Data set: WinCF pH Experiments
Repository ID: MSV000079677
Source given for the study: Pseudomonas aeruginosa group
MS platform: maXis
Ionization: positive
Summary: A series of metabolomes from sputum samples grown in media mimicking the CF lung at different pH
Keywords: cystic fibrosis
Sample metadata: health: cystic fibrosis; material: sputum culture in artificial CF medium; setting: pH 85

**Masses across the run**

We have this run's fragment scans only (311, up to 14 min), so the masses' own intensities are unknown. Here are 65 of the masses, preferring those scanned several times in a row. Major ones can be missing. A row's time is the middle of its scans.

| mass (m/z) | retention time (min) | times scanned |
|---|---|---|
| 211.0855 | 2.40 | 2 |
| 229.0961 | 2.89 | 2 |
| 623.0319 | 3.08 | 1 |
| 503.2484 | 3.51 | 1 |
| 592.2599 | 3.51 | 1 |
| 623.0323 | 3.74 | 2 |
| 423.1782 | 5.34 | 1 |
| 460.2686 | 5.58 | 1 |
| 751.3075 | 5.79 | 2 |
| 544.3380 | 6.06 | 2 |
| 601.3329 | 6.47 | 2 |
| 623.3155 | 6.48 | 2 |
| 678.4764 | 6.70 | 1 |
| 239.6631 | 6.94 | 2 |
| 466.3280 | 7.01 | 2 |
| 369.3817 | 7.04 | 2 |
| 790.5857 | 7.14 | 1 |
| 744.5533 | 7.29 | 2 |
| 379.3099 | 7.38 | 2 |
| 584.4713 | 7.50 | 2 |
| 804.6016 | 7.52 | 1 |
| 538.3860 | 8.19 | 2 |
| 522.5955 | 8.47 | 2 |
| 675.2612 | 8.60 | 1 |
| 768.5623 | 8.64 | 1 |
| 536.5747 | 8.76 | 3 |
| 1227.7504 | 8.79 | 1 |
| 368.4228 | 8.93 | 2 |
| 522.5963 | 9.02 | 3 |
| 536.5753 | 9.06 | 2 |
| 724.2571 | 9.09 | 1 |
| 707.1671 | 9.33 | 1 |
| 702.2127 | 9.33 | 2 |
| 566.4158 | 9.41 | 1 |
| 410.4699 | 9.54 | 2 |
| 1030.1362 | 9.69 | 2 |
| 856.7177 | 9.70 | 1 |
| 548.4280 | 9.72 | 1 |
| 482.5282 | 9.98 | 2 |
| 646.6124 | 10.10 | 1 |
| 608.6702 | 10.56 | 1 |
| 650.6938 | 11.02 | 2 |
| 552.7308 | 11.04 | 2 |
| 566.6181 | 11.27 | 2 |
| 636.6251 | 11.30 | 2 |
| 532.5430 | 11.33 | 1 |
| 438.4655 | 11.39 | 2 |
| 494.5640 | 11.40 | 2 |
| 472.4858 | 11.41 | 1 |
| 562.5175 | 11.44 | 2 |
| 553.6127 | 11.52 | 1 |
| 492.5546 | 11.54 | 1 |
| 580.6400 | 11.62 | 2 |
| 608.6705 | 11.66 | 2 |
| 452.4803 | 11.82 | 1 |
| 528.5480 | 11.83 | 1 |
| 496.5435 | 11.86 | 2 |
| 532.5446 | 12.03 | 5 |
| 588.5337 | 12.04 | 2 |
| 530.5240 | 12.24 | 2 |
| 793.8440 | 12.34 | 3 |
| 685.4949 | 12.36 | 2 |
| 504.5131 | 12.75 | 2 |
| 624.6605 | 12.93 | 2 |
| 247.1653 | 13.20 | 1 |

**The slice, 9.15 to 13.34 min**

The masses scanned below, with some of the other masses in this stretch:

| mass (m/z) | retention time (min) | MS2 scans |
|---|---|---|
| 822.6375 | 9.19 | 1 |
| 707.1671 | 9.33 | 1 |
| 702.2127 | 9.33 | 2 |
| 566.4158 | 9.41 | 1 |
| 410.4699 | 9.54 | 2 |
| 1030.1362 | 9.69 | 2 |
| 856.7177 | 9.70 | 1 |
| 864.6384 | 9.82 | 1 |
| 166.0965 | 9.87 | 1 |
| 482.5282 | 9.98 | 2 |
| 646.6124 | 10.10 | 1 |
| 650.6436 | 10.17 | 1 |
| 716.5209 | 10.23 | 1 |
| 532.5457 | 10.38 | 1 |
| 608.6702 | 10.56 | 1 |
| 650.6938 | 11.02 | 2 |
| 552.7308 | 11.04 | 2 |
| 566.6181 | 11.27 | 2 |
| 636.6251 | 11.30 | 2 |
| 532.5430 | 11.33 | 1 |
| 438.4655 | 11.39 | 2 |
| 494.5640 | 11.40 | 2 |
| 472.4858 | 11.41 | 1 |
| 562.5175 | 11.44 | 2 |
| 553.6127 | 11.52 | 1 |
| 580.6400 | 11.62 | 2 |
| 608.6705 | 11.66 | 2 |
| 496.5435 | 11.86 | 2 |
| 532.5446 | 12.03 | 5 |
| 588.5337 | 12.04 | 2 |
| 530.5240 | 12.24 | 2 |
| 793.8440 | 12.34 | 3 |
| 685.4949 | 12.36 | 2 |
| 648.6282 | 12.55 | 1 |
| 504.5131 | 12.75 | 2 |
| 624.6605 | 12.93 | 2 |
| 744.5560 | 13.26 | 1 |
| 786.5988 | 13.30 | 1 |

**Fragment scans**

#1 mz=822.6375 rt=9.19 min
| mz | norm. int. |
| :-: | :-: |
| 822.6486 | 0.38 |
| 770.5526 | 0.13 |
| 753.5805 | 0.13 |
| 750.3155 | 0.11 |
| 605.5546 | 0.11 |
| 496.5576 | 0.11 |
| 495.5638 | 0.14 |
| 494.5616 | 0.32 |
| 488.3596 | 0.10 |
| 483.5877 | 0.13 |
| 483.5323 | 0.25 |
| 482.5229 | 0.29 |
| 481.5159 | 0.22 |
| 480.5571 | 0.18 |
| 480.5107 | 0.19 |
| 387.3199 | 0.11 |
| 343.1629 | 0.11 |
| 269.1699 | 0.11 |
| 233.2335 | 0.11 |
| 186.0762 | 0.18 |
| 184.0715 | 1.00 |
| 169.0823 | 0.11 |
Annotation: ether phosphatidylcholine; PC O-40:5; C48H88NO7P; [M+H]+.
Peak formulas, by exact mass: 753.5805 = C44H82O7P+ loss of C4H7N | 605.5546 = C42H71NO+• | 480.5107 = C32H66NO+

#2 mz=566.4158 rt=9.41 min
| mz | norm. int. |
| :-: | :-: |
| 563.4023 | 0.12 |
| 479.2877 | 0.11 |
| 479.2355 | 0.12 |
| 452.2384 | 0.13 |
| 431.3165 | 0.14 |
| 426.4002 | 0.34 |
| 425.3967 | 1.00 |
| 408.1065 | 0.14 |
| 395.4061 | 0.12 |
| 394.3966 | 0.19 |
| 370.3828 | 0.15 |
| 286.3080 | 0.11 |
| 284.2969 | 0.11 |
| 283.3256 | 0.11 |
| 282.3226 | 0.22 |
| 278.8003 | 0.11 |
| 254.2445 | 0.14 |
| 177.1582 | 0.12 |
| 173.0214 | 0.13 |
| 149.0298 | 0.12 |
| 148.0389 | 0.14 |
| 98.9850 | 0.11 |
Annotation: Lipid: LPE 24:0 (C29H60NO7P, [M+H]+).
Peak formulas, by exact mass: 425.3967 = C27H53O3+ | 173.0214 = C3H10O6P+ | 148.0389 = C8H6NO2+ | 98.9850 = H4O4P+

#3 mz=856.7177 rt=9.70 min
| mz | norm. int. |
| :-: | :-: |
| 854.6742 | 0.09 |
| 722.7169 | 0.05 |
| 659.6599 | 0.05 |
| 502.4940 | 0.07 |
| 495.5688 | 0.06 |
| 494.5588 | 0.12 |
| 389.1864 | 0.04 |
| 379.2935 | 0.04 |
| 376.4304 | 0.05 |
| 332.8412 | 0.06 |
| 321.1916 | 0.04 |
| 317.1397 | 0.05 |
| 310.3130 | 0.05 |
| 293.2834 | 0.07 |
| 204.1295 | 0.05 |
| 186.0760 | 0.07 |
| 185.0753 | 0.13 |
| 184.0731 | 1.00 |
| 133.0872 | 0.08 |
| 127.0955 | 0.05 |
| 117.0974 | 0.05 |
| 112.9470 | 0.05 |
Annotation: ether phosphatidylcholine; PC O-42:2; C50H98NO7P; [M+H]+.
Peak formulas, by exact mass: 293.2834 = C20H37O+ | 184.0731 = C5H15NO4P+

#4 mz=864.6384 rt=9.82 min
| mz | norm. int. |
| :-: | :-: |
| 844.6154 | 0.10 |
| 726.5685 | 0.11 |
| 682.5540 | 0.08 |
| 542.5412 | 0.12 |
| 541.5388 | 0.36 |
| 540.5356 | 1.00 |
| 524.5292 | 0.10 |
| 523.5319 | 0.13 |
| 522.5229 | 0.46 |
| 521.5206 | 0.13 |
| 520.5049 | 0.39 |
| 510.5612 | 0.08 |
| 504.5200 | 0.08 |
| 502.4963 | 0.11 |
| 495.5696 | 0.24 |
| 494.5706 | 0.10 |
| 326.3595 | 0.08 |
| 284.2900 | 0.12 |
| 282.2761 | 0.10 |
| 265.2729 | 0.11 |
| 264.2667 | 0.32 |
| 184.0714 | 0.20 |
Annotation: Ion C46H90NO13+, likely [M+H]+ of C46H89NO13; structure open. Confidence 0.92. Likely class: Sphingolipids.
Peak formulas, by exact mass: 726.5685 = C38H80NO11+ | 540.5356 = C34H70NO3+ | 522.5229 = C34H68NO2+ | 520.5049 = C34H66NO2+ | 510.5612 = C34H72NO+ | 502.4963 = C34H64NO+ | 264.2667 = C18H34N+

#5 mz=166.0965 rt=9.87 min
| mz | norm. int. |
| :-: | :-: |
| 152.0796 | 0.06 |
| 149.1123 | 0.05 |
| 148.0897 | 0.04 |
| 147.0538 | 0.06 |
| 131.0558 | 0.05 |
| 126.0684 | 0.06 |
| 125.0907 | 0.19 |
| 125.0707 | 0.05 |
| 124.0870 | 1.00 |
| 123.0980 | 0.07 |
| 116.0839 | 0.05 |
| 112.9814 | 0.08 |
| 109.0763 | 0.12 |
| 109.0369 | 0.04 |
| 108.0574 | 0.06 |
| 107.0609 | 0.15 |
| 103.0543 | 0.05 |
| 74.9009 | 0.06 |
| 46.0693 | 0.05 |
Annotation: Tentative composition C8H12N3O+. This scan alone may not settle the call. Confidence 0.73.
Peak formulas, by exact mass: 125.0707 = C6H9N2O+ loss of C2H3N | 124.0870 = C6H10N3+ loss of C2H2O | 109.0763 = C6H9N2+ loss of C2H3NO | 107.0609 = C6H7N2+ loss of C2H5NO

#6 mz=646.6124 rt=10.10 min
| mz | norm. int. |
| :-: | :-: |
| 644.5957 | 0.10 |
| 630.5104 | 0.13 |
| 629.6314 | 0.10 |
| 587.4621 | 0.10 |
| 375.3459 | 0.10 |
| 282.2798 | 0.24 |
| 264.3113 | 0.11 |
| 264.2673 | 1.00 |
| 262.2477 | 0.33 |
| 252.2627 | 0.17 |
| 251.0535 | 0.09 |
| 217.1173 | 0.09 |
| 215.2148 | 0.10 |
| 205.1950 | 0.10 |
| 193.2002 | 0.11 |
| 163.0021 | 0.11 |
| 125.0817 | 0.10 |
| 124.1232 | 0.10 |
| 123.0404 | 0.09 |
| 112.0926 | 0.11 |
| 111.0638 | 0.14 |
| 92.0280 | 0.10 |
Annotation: ceramide; Cer 18:1;O2/24:2; C42H79NO3; [M+H]+. Double-bond positions are not determined.
Peak formulas, by exact mass: 282.2798 = C18H36NO+ | 264.2673 = C18H34N+ | 205.1950 = C15H25+

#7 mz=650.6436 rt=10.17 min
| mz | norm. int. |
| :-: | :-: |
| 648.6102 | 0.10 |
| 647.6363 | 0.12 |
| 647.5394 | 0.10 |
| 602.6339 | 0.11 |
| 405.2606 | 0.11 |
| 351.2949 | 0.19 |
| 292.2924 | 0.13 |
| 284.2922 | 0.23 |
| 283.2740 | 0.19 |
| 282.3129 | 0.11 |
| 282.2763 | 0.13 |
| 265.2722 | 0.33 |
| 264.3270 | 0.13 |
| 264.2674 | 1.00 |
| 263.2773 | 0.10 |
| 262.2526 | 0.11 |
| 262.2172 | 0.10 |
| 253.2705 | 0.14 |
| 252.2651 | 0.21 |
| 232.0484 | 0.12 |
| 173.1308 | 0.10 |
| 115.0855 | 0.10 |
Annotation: Fragments are those of a ceramide. Mass fits Cer 18:1;O2/24:0, C42H83NO3, as [M+H]+.
Peak formulas, by exact mass: 264.2674 = C18H34N+ | 262.2526 = C18H32N+ | 262.2172 = C17H28NO+

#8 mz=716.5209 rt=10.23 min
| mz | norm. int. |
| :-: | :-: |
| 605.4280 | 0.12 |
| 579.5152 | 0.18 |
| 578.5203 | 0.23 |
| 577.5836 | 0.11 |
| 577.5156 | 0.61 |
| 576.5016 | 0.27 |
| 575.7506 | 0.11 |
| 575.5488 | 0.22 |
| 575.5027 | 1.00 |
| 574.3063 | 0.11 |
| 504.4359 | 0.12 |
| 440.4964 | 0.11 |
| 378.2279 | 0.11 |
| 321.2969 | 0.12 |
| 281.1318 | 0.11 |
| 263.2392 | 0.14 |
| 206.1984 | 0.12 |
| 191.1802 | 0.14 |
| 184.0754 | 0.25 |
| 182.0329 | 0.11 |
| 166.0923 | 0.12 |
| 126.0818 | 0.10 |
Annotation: The ion is C39H75NO8P+. Confidence 0.98. Likely class: Glycerophospholipids.
Peak formulas, by exact mass: 577.5156 = C37H69O4+ | 575.5027 = C37H67O4+ | 378.2279 = C21H32NO5+ | 281.1318 = C22H17+ | 191.1802 = C14H23+ | 184.0754 = C12H10NO+

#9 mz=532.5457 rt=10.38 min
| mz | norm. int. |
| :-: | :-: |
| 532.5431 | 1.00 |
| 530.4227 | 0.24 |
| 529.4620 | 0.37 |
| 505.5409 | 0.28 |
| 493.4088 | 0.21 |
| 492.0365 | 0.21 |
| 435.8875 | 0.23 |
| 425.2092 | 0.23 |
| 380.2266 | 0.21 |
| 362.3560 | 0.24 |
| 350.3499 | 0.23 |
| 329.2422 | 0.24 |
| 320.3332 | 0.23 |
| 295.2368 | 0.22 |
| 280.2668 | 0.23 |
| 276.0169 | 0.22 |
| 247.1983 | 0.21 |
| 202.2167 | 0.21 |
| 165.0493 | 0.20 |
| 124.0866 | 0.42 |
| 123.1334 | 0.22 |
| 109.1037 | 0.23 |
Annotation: Tentative composition C36H70NO+. Some main peaks are unassigned, so the spectrum may be mixed.

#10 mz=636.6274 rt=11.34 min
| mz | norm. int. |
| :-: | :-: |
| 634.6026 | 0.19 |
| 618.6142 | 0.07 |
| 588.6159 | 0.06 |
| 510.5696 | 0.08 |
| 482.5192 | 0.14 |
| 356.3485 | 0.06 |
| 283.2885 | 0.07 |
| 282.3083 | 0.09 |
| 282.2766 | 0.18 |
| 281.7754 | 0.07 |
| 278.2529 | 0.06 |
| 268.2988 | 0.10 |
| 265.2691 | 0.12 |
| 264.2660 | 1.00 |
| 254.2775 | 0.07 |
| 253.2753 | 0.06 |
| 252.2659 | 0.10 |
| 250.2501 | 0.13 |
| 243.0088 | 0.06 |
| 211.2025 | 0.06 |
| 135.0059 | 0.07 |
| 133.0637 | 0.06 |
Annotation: [M+H]+ of Cer 18:1;O2/23:0, C41H81NO3 (rule-based lipid annotation).
Peak formulas, by exact mass: 618.6142 = C41H80NO2+ loss of H2O | 268.2988 = C18H38N+ | 133.0637 = C9H9O+

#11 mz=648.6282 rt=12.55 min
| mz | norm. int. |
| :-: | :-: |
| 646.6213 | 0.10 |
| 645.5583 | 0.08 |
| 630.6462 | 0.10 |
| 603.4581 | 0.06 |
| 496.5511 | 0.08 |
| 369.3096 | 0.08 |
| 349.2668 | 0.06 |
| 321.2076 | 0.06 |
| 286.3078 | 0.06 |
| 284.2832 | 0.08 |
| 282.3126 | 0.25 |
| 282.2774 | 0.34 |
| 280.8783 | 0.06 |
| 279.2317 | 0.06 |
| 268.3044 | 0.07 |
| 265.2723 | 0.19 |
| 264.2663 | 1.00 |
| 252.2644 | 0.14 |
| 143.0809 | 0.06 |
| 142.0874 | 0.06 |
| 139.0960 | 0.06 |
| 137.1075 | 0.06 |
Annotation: Fragments are those of a ceramide. Mass fits Cer 18:1;O2/24:1, C42H81NO3, as [M+H]+. Double-bond positions are not determined.
Peak formulas, by exact mass: 282.2774 = C18H36NO+ | 279.2317 = C18H31O2+

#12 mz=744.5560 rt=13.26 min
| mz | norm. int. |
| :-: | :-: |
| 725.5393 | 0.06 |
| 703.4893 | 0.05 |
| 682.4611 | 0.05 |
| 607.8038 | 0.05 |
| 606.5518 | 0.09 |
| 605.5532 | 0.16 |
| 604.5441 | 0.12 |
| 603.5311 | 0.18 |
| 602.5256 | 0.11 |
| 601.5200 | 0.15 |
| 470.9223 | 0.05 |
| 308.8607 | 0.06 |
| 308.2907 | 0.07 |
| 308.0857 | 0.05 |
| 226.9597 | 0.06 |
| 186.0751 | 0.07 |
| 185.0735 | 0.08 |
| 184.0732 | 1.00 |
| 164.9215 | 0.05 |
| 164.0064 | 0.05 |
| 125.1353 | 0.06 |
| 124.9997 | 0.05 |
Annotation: The ion is C41H79NO8P+. Confidence 0.94. Likely class: Glycerophospholipids.
Peak formulas, by exact mass: 605.5532 = C39H73O4+ | 604.5441 = C35H75NO4P+ | 603.5311 = C39H71O4+ | 602.5256 = C35H73NO4P+ | 601.5200 = C39H69O4+ | 184.0732 = C5H15NO4P+ | 124.9997 = C2H6O4P+

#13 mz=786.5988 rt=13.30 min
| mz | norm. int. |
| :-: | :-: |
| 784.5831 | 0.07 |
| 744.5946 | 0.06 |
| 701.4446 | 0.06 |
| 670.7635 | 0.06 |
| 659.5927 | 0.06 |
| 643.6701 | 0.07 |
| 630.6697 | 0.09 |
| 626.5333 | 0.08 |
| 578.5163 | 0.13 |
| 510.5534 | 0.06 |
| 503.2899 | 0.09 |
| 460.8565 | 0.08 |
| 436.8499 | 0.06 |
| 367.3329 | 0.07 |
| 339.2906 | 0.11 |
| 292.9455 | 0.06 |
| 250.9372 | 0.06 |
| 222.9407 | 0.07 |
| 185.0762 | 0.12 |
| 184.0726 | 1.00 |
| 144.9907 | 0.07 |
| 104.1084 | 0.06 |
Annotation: [M+H]+ of PC 36:2, C44H84NO8P (rule-based lipid annotation). Only the total of carbons and double bonds is known.
Peak formulas, by exact mass: 578.5163 = C36H68NO4+ | 339.2906 = C21H39O3+ | 184.0726 = C5H15NO4P+

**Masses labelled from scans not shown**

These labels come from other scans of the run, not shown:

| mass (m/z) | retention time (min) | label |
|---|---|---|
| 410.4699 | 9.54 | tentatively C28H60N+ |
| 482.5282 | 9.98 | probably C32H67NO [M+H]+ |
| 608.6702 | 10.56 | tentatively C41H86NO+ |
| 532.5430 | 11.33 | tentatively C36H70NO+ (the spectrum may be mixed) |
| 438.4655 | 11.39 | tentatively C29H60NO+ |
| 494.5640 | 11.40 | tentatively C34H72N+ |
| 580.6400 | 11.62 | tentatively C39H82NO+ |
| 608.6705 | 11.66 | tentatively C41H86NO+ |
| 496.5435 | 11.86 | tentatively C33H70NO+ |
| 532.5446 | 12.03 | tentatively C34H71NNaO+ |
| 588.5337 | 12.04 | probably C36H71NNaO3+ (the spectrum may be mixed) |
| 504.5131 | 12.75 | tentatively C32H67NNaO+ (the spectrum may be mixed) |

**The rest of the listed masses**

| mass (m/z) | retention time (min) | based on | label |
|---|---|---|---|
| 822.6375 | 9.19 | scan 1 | PC O-40:5, C48H88NO7P [M+H]+ |
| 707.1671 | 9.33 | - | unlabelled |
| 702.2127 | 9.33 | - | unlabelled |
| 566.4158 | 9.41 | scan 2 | LPE 24:0, C29H60NO7P [M+H]+ |
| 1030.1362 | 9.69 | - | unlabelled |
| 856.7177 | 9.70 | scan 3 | PC O-42:2, C50H98NO7P [M+H]+ |
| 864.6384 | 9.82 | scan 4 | probably C46H89NO13 [M+H]+ |
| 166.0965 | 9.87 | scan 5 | tentatively C8H12N3O+ |
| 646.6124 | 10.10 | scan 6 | Cer 18:1;O2/24:2, C42H79NO3 [M+H]+ |
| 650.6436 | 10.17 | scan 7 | Cer 18:1;O2/24:0, C42H83NO3 [M+H]+ |
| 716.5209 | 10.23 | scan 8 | C39H75NO8P+ |
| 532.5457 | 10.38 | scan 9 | tentatively C36H70NO+ (the spectrum may be mixed) |
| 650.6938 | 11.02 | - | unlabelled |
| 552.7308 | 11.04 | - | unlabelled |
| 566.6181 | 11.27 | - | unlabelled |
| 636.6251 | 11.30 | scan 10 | Cer 18:1;O2/23:0, C41H81NO3 [M+H]+ |
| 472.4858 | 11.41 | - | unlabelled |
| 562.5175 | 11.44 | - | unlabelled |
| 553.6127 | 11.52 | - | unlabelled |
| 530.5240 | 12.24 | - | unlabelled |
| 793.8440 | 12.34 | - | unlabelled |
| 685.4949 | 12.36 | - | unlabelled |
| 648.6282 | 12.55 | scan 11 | Cer 18:1;O2/24:1, C42H81NO3 [M+H]+ |
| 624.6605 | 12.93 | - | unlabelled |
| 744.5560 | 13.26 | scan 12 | C41H79NO8P+ |
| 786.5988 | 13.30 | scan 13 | PC 36:2, C44H84NO8P [M+H]+ |